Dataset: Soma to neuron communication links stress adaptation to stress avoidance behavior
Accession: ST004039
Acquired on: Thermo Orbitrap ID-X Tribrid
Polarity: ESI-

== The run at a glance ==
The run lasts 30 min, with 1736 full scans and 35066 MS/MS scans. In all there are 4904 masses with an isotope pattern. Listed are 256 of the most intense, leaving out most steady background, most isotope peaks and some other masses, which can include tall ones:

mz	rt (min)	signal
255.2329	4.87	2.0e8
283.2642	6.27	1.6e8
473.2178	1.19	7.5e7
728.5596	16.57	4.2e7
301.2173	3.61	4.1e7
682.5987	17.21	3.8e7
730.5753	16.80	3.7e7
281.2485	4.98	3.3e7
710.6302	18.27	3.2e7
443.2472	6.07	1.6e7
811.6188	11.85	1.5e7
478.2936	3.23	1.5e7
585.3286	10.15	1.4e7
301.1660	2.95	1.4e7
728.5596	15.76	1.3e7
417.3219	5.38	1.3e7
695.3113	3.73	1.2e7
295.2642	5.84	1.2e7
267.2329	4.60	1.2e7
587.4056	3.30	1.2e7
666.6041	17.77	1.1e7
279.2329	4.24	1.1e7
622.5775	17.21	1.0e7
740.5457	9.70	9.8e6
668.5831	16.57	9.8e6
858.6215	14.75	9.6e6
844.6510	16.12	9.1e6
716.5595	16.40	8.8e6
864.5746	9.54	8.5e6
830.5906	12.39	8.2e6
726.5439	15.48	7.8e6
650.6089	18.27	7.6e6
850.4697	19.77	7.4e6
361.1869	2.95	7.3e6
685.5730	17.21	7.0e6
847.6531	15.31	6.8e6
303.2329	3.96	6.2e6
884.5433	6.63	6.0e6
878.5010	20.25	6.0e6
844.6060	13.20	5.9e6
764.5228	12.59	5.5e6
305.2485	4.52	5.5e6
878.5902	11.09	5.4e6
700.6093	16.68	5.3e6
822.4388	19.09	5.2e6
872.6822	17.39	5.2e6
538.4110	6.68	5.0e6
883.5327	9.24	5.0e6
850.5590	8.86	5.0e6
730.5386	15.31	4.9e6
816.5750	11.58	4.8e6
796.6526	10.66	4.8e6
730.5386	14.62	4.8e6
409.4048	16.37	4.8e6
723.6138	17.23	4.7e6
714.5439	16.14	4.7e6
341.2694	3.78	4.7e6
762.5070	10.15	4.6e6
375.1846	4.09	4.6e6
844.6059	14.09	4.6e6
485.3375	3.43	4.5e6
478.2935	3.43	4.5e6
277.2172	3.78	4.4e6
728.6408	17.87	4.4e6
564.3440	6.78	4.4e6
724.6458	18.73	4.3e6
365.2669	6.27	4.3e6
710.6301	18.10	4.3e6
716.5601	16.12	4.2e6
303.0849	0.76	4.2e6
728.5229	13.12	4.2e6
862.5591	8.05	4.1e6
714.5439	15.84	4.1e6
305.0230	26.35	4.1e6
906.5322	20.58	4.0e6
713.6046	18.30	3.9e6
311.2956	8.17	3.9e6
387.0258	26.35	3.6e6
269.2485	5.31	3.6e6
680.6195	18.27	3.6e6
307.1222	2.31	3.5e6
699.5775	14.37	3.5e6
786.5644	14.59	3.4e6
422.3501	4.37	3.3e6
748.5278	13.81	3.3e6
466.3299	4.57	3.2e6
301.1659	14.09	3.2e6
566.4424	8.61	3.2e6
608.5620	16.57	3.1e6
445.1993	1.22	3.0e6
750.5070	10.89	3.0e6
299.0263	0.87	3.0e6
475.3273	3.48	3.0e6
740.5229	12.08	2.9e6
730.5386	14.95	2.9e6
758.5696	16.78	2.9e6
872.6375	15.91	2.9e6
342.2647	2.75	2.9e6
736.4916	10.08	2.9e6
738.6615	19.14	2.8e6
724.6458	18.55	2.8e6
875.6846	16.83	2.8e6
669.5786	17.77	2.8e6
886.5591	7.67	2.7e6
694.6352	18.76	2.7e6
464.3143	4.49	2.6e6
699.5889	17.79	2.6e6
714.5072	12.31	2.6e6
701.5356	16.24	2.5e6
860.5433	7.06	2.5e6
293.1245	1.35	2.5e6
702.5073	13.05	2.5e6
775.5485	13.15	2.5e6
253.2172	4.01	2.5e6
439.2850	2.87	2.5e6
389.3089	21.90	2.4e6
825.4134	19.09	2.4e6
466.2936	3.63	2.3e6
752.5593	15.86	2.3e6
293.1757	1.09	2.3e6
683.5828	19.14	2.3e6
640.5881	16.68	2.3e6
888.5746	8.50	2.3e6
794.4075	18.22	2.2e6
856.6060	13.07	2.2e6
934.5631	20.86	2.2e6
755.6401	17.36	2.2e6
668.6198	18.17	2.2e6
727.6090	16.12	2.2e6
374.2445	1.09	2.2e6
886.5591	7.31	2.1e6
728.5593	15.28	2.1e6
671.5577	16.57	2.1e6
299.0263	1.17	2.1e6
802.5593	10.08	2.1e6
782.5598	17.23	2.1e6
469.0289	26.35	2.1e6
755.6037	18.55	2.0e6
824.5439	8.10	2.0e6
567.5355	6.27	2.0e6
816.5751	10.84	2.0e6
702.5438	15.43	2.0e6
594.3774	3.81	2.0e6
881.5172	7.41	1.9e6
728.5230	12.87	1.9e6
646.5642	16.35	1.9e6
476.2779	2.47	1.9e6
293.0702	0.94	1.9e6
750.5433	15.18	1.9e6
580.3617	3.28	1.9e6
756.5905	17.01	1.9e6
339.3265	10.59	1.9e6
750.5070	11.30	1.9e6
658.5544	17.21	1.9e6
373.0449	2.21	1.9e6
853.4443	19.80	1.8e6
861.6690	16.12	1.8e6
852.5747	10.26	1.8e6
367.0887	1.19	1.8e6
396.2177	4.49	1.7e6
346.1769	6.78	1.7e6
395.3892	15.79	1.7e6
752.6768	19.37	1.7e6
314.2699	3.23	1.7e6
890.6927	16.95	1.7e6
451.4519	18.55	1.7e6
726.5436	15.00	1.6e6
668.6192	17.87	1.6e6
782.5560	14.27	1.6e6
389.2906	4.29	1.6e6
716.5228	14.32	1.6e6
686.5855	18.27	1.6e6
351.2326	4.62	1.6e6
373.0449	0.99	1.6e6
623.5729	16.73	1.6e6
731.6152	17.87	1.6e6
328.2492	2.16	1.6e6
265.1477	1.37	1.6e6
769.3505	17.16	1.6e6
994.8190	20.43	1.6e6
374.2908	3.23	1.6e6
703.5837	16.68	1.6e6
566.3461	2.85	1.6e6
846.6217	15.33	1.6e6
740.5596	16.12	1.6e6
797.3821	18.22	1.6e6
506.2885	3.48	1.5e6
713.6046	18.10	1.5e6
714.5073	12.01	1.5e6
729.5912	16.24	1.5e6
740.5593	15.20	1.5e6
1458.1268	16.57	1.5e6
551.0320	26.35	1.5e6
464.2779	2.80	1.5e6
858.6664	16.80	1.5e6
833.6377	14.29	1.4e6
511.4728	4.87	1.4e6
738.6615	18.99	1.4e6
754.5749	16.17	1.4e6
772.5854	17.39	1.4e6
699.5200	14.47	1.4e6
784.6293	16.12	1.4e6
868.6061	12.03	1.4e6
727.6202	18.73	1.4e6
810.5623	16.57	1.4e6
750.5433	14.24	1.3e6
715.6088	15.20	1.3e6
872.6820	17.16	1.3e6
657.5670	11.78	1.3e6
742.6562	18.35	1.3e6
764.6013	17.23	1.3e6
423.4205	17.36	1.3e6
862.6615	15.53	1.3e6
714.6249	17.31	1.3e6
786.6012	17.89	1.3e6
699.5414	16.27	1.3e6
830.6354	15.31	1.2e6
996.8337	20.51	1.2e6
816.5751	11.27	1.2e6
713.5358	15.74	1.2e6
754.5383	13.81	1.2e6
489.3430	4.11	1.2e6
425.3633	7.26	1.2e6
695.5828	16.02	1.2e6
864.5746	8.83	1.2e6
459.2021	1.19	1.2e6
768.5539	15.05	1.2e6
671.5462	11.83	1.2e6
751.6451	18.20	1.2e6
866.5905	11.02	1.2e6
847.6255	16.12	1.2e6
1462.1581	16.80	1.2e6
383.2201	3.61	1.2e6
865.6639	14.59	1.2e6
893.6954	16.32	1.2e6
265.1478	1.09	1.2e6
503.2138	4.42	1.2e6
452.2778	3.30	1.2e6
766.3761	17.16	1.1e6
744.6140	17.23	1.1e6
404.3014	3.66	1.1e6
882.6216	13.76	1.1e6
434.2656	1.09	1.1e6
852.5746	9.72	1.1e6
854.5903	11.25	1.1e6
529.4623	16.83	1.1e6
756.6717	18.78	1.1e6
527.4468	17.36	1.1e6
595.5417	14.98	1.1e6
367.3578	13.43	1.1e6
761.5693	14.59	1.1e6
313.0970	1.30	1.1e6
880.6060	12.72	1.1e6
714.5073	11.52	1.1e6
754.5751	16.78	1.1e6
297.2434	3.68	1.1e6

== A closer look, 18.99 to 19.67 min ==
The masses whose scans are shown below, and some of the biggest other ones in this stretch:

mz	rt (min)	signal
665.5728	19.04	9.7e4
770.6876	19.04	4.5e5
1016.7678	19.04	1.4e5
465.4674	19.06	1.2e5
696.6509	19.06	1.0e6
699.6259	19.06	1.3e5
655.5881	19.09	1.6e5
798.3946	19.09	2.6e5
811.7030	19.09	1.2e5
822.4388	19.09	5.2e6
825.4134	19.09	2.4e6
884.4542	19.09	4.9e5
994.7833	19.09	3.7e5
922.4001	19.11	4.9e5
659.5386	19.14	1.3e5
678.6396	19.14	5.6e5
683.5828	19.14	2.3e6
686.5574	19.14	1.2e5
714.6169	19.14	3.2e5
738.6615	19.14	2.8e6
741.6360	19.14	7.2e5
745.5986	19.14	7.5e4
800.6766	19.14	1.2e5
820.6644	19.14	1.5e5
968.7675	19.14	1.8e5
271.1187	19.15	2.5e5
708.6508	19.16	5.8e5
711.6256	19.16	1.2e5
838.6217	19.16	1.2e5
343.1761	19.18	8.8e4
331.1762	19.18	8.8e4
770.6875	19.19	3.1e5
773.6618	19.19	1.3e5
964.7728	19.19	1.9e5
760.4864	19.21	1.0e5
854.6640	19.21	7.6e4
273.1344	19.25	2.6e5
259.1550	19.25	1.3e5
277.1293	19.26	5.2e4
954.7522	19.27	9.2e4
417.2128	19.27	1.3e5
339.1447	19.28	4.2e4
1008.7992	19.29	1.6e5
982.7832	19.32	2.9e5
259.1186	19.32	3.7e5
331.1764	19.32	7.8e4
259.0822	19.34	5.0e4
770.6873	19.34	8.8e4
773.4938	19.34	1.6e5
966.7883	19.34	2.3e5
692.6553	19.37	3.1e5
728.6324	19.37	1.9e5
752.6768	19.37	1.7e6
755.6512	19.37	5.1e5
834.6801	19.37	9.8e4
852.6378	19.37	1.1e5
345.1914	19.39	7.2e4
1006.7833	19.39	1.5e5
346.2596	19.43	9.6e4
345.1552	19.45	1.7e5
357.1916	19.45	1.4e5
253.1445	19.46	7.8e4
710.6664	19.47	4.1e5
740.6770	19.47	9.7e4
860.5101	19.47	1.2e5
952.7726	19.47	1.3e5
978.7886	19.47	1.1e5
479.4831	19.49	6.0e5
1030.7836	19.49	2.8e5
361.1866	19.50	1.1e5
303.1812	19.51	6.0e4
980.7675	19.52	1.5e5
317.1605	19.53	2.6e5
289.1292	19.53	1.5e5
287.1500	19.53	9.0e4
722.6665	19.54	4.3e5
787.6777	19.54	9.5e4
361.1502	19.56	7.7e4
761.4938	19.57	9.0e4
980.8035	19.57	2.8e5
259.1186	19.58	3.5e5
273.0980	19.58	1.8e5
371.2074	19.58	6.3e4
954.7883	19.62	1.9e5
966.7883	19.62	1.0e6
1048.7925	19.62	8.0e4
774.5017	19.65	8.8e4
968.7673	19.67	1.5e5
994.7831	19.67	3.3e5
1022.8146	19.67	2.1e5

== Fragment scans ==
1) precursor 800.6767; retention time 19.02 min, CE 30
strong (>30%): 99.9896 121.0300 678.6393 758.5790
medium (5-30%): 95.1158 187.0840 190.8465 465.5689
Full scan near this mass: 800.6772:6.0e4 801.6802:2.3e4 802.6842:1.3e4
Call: Ion formula probably C50H90NO6-. This ion alone may not settle the call.

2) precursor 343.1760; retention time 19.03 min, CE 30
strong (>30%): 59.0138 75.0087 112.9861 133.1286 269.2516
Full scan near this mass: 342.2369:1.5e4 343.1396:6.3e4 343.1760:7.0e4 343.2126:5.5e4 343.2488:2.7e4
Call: Ion formula C17H27O7-; adduct and structure open. Estimated probability 0.91.
Peaks: 59.0138 C2H3O2-; 75.0087 C2H3O3-

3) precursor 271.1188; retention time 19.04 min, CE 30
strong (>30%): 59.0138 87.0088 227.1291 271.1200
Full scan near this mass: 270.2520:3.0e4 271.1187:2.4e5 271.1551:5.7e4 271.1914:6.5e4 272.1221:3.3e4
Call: Ion formula C13H19O6-; adduct and structure open. Estimated probability 0.99.
Peaks: 59.0138 C2H3O2-; 87.0088 C3H3O3-; 227.1291 C12H19O4- (CO2 lost); 271.1200 C13H19O6- (precursor)

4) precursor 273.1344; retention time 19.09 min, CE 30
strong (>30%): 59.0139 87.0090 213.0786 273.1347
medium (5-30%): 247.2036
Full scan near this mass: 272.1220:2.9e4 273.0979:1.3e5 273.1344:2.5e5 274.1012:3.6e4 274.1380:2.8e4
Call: Ion formula C13H21O6-; adduct and structure open. Estimated probability 0.99.
Peaks: 59.0139 C2H3O2-; 87.0090 C3H3O3-; 273.1347 C13H21O6- (precursor)

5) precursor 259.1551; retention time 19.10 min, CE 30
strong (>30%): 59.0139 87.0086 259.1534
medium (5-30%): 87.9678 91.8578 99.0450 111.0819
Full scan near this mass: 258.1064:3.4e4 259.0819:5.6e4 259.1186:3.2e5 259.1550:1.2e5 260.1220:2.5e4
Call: Ion formula C13H23O5-; adduct and structure open. Estimated probability 1.00.
Peaks: 59.0139 C2H3O2-; 87.0086 C3H3O3-; 99.0450 C5H7O2-; 111.0819 C7H11O-; 259.1534 C13H23O5- (precursor)

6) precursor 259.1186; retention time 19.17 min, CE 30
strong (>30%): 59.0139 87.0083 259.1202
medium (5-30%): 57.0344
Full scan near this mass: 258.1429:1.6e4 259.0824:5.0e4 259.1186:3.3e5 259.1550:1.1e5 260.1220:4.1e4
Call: Ion formula C12H19O6-; adduct and structure open. Estimated probability 0.99.
Peaks: 57.0344 C3H5O-; 59.0139 C2H3O2-; 87.0083 C3H3O3-; 259.1202 C12H19O6- (precursor)

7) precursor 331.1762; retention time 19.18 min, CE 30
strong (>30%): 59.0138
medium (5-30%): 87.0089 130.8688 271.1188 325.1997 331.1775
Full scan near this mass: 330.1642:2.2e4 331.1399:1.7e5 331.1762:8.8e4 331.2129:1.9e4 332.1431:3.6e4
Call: Ion formula C16H27O7-; adduct and structure open. Estimated probability 0.98.
Peaks: 59.0138 C2H3O2-; 87.0089 C3H3O3-; 271.1188 C13H19O6- (C3H8O lost); 331.1775 C16H27O7- (precursor)

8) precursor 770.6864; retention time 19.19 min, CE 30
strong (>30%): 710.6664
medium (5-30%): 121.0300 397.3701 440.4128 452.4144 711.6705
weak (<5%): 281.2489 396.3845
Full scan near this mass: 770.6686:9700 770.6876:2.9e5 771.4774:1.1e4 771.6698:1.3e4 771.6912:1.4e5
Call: C46H92NO7-; most likely C44H89NO5 as [M+CH3COO]-. No structure assigned. Estimated probability 0.98. Class: Sphingolipids.
Peaks: 121.0300 C7H5O2-; 710.6664 C44H88NO5- (C2H4O2 lost)

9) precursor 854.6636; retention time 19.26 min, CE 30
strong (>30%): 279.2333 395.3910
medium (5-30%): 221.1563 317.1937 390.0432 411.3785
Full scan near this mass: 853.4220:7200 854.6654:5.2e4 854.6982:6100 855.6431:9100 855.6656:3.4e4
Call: C49H93NO8P-; most likely C49H94NO8P as [M-H]-. No structure assigned. Estimated probability 0.96. Class: Glycerophospholipids.
Peaks: 279.2333 C18H31O2-

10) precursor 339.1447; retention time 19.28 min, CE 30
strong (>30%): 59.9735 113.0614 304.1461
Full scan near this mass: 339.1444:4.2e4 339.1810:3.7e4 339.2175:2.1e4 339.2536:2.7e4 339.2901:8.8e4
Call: Ion formula probably C17H23O7-. The spectrum may be mixed.

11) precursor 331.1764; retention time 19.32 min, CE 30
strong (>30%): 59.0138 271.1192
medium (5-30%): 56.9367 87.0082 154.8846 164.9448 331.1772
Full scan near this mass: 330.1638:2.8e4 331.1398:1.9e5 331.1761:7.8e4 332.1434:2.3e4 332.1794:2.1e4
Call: Ion formula C16H27O7-; adduct and structure open. Estimated probability 0.98.
Peaks: 59.0138 C2H3O2-; 87.0082 C3H3O3-; 271.1192 C13H19O6- (C3H8O lost); 331.1772 C16H27O7- (precursor)

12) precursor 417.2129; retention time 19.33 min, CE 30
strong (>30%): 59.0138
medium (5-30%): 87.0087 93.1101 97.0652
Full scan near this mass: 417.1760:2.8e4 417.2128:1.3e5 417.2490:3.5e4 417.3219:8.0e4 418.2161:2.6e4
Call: Ion formula C20H33O9-; adduct and structure open. Estimated probability 0.97.
Peaks: 59.0138 C2H3O2-; 87.0087 C3H3O3-; 97.0652 C6H9O-

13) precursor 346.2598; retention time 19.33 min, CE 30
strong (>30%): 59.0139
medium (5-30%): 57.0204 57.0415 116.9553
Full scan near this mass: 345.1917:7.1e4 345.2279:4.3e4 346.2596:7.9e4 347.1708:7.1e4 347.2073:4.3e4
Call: Ion formula C18H36NO5-; adduct and structure open. Estimated probability 0.91.
Peaks: 59.0139 C2H3O2-

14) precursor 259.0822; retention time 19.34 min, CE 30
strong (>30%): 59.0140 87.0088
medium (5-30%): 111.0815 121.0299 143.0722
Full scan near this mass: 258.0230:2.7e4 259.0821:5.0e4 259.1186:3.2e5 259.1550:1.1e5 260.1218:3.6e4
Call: Ion formula C11H15O7-; adduct and structure open. Estimated probability 0.99.
Peaks: 59.0140 C2H3O2-; 87.0088 C3H3O3-; 111.0815 C7H11O-; 121.0299 C7H5O2-; 143.0722 C7H11O3-

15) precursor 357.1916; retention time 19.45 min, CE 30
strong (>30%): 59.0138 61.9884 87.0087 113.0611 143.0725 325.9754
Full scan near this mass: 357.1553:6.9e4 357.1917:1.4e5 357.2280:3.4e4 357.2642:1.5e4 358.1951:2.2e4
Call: Ion formula C18H29O7-; adduct and structure open. Estimated probability 0.99.
Peaks: 59.0138 C2H3O2-; 87.0087 C3H3O3-; 113.0611 C6H9O2-

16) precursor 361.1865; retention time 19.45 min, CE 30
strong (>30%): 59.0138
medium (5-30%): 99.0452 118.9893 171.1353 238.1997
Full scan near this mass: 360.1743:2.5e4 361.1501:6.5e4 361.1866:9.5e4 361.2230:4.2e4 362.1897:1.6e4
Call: Ion formula C17H29O8-; adduct and structure open. Estimated probability 0.96.
Peaks: 59.0138 C2H3O2-; 99.0452 C5H7O2-

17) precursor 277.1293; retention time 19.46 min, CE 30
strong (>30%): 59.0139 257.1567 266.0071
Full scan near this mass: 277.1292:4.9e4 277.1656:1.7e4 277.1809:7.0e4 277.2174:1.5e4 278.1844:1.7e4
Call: Ion formula C12H21O7-; adduct and structure open. This ion alone may not settle the call. Estimated probability 0.93.
Peaks: 59.0139 C2H3O2-

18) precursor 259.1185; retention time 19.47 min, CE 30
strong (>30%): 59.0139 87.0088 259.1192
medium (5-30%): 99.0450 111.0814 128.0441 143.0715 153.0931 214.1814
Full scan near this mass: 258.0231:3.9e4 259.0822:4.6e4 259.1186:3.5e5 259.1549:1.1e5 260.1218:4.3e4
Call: Ion formula C12H19O6-; adduct and structure open. Estimated probability 1.00.
Peaks: 59.0139 C2H3O2-; 87.0088 C3H3O3-; 99.0450 C5H7O2-; 111.0814 C7H11O-; 143.0715 C7H11O3-; 153.0931 C9H13O2-; 259.1192 C12H19O6- (precursor)

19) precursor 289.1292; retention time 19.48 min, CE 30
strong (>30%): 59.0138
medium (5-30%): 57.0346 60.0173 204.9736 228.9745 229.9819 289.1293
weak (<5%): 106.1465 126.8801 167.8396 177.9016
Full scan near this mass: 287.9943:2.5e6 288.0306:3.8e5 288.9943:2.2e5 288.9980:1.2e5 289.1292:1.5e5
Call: Ion formula C13H21O7-; adduct and structure open. This ion alone may not settle the call. Estimated probability 0.94.
Peaks: 57.0346 C3H5O-; 59.0138 C2H3O2-; 289.1293 C13H21O7- (precursor)

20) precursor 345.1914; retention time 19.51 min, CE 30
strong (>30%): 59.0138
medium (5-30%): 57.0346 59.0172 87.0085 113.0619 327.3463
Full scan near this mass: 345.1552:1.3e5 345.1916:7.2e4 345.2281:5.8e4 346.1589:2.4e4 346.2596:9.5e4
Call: Ion formula C17H29O7-; adduct and structure open. Estimated probability 0.98.
Peaks: 57.0346 C3H5O-; 59.0138 C2H3O2-; 87.0085 C3H3O3-

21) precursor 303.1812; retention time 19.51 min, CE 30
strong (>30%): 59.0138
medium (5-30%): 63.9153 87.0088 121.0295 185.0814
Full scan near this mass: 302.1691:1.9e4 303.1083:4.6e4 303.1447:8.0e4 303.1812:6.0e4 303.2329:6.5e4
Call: Ion formula C15H27O6-; adduct and structure open. Estimated probability 0.95.
Peaks: 59.0138 C2H3O2-; 87.0088 C3H3O3-; 121.0295 C7H5O2-; 185.0814 C9H13O4-

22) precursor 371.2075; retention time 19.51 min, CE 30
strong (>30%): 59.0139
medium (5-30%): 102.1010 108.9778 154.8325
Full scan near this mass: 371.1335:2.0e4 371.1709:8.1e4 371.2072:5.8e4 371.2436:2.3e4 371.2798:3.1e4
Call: Ion formula C19H31O7-; adduct and structure open. Estimated probability 0.90.
Peaks: 59.0139 C2H3O2-

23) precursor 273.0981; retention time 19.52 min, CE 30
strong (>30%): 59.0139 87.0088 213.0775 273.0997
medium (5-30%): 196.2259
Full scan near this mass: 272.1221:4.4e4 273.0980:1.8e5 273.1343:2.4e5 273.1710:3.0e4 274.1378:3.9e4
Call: Ion formula C12H17O7-; adduct and structure open. Estimated probability 0.99.
Peaks: 59.0139 C2H3O2-; 87.0088 C3H3O3-; 213.0775 C10H13O5- (C2H4O2 lost); 273.0997 C12H17O7- (precursor)

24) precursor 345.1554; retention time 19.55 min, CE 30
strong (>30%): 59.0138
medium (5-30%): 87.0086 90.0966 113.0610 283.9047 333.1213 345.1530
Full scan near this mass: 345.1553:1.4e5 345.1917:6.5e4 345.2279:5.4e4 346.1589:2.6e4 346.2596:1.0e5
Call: Ion formula C16H25O8-; adduct and structure open. Estimated probability 0.97.
Peaks: 59.0138 C2H3O2-; 87.0086 C3H3O3-; 113.0610 C6H9O2-; 345.1530 C16H25O8- (precursor)

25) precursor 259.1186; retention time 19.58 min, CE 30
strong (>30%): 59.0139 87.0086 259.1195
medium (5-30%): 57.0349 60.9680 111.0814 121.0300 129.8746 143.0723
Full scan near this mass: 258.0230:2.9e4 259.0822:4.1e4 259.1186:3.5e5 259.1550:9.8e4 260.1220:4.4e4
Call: Ion formula C12H19O6-; adduct and structure open. Estimated probability 0.99.
Peaks: 57.0349 C3H5O-; 59.0139 C2H3O2-; 87.0086 C3H3O3-; 111.0814 C7H11O-; 121.0300 C7H5O2-; 143.0723 C7H11O3-; 259.1195 C12H19O6- (precursor)

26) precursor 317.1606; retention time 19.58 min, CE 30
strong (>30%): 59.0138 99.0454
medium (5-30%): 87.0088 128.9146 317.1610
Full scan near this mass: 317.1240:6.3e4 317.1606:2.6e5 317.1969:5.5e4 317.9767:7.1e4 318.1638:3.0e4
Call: Ion formula C15H25O7-; adduct and structure open. Estimated probability 0.95.
Peaks: 59.0138 C2H3O2-; 87.0088 C3H3O3-; 99.0454 C5H7O2-; 317.1610 C15H25O7- (precursor)

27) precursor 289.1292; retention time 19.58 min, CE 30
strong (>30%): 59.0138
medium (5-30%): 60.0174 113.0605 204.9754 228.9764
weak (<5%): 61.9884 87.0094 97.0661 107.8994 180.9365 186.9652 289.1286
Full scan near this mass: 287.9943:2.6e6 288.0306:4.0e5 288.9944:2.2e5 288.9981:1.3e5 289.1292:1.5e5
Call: Ion formula C13H21O7-; adduct and structure open. This ion alone may not settle the call. Estimated probability 0.93.
Peaks: 59.0138 C2H3O2-; 87.0094 C3H3O3-; 97.0661 C6H9O-; 113.0605 C6H9O2-; 289.1286 C13H21O7- (precursor)

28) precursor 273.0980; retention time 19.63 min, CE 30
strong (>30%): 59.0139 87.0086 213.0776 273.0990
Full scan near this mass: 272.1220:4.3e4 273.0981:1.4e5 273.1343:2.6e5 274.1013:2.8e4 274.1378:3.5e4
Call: Ion formula C12H17O7-; adduct and structure open. Estimated probability 0.99.
Peaks: 59.0139 C2H3O2-; 87.0086 C3H3O3-; 213.0776 C10H13O5- (C2H4O2 lost); 273.0990 C12H17O7- (precursor)

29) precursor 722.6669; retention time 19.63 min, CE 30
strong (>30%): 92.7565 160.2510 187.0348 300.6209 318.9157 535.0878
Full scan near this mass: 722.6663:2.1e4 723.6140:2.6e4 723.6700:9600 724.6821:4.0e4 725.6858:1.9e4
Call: Ion formula C45H88NO5-; adduct and structure open. A better scan would help confirm this. Some main peaks are unassigned, so the spectrum may be mixed.

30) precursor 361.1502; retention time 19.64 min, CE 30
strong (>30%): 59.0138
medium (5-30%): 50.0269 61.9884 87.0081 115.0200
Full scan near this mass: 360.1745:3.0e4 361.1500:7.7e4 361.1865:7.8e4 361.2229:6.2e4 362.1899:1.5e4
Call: Ion formula C16H25O9-; adduct and structure open. A better scan would help confirm this. Estimated probability 0.94. The spectrum may be mixed.
Peaks: 59.0138 C2H3O2-; 87.0081 C3H3O3-

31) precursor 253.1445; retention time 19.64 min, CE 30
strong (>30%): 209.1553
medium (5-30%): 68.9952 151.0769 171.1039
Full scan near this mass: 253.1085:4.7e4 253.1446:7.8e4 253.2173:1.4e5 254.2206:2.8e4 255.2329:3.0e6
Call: Ion formula C14H21O4-; adduct and structure open. Estimated probability 0.98.
Peaks: 151.0769 C9H11O2-; 209.1553 C13H21O2- (CO2 lost)
Ranked candidates for C14H22O4 [M-H]-: C=C1C(=O)OC(CCCCCCCC)C1C(=O)O (0.09); not listed (0.91)

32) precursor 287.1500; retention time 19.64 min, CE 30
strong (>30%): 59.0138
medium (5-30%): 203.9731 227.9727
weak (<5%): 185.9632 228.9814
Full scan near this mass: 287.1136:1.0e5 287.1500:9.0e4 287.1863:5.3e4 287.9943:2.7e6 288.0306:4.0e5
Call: Ion formula probably C14H23O6-. Estimated probability 0.57. The spectrum may be mixed.
Peaks: 59.0138 C2H3O2-

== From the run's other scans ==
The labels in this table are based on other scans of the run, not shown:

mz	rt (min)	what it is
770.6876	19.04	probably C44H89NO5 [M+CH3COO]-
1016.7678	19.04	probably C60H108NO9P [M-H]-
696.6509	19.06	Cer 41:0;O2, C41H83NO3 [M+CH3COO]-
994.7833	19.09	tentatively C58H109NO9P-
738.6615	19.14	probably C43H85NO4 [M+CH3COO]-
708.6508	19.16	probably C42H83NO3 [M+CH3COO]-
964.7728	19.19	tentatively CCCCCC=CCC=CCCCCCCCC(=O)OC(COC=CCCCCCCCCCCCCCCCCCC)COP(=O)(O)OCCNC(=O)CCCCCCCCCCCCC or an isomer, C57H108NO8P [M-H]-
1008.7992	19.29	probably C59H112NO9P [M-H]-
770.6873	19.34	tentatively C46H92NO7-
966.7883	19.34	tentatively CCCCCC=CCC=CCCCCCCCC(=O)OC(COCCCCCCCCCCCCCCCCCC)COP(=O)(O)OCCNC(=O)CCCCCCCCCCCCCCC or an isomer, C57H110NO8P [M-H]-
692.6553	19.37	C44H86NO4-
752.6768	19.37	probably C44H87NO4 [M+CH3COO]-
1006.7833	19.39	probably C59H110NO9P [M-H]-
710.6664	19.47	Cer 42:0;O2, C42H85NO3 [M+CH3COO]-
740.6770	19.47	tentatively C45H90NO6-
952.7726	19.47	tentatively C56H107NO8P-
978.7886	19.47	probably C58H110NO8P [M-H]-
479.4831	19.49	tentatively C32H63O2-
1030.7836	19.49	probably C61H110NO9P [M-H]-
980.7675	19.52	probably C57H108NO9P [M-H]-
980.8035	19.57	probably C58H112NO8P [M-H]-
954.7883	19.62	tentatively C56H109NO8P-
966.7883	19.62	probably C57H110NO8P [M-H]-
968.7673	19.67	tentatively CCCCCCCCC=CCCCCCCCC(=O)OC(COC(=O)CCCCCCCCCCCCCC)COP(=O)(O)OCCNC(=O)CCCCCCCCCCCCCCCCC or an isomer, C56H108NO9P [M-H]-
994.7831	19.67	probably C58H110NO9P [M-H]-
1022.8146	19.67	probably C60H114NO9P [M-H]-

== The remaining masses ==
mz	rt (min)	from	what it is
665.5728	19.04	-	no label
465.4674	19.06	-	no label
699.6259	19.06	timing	probably [M+NO3]- of the molecule that gives 696.6509 (Cer 41:0;O2)
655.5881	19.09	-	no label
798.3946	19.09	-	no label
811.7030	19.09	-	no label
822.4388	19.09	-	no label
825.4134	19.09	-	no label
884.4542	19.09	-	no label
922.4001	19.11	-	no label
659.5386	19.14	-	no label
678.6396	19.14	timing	probably [M-H]- of the molecule that gives 738.6615 (C43H85NO4)
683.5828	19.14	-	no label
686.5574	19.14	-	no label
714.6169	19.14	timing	probably [M+Cl]- of the molecule that gives 738.6615 (C43H85NO4)
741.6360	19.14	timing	probably [M+NO3]- of the molecule that gives 738.6615 (C43H85NO4)
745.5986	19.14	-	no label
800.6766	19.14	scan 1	tentatively C50H90NO6-
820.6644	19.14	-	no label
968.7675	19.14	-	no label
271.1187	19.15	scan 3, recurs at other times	C13H19O6- (perhaps background, or a peak's tail)
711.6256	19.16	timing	probably [M+NO3]- of the molecule that gives 708.6508 (C42H83NO3)
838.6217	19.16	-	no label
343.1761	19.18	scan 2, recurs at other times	C17H27O7- (perhaps background, or a peak's tail)
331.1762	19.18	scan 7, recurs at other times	C16H27O7- (perhaps background, or a peak's tail)
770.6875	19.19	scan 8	probably C44H89NO5 [M+CH3COO]-
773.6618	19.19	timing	probably [M+NO3]- of the molecule that gives 770.6875 (C44H89NO5)
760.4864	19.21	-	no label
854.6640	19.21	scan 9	probably C49H94NO8P [M-H]-
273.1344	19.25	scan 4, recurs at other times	C13H21O6- (perhaps background, or a peak's tail)
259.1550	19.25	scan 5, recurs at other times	C13H23O5- (perhaps background, or a peak's tail)
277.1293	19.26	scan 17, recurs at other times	probably C12H21O7- (perhaps background, or a peak's tail)
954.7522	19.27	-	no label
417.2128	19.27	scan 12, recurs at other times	C20H33O9- (perhaps background, or a peak's tail)
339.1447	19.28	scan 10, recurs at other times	tentatively C17H23O7- (the spectrum may be mixed) (perhaps background, or a peak's tail)
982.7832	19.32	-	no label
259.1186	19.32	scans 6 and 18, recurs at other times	C12H19O6- (perhaps background, or a peak's tail)
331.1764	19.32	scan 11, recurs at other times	C16H27O7- (perhaps background, or a peak's tail)
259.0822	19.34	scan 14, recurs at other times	C11H15O7- (perhaps background, or a peak's tail)
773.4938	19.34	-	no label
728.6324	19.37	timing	probably [M+Cl]- of the molecule that gives 692.6553 (C44H87NO4)
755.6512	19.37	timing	probably [M+NO3]- of the molecule that gives 692.6553 (C44H87NO4)
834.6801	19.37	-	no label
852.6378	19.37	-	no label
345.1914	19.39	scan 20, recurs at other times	C17H29O7- (perhaps background, or a peak's tail)
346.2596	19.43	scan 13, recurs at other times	C18H36NO5- (perhaps background, or a peak's tail)
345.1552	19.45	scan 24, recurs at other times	C16H25O8- (perhaps background, or a peak's tail)
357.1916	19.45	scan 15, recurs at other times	C18H29O7- (perhaps background, or a peak's tail)
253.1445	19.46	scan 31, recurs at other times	C14H21O4- (perhaps background, or a peak's tail)
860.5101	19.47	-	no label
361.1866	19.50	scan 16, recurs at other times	C17H29O8- (perhaps background, or a peak's tail)
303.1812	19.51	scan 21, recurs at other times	C15H27O6- (perhaps background, or a peak's tail)
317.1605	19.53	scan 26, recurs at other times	C15H25O7- (perhaps background, or a peak's tail)
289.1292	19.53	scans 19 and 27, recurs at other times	probably C13H21O7- (perhaps background, or a peak's tail)
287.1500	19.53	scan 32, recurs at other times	tentatively C14H23O6- (the spectrum may be mixed) (perhaps background, or a peak's tail)
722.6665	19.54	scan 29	probably C45H88NO5- (the spectrum may be mixed)
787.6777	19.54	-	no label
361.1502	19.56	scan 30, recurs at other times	probably C16H25O9- (the spectrum may be mixed) (perhaps background, or a peak's tail)
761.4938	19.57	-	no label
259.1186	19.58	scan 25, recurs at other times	C12H19O6- (perhaps background, or a peak's tail)
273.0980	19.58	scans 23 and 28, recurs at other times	C12H17O7- (perhaps background, or a peak's tail)
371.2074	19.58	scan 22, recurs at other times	C19H31O7- (perhaps background, or a peak's tail)
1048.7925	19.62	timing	probably [M-H+CH3COONa]- of the molecule that gives 966.7883 (C57H110NO8P)
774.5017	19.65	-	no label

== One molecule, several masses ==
- At 19.06 min, 2 masses probably come from one molecule, Cer 41:0;O2 (C41H83NO3): 696.6509 [M+CH3COO]- and 699.6259 [M+NO3]-.
- At 19.14 min, 4 masses probably come from one molecule, C43H85NO4: 738.6615 [M+CH3COO]-, 678.6396 [M-H]-, 714.6169 [M+Cl]- and 741.6360 [M+NO3]-.
- At 19.16 min, 2 masses probably come from one molecule, C42H83NO3: 708.6508 [M+CH3COO]- and 711.6256 [M+NO3]-.
- At 19.19 min, 2 masses probably come from one molecule, C44H89NO5: 770.6875 [M+CH3COO]- and 773.6618 [M+NO3]-.
- At 19.37 min, 3 masses probably come from one molecule, C44H87NO4: 692.6553 [M-H]-, 728.6324 [M+Cl]- and 755.6512 [M+NO3]-.
- At 19.62 min, 2 masses probably come from one molecule, C57H110NO8P: 966.7883 [M-H]- and 1048.7925 [M-H+CH3COONa]-.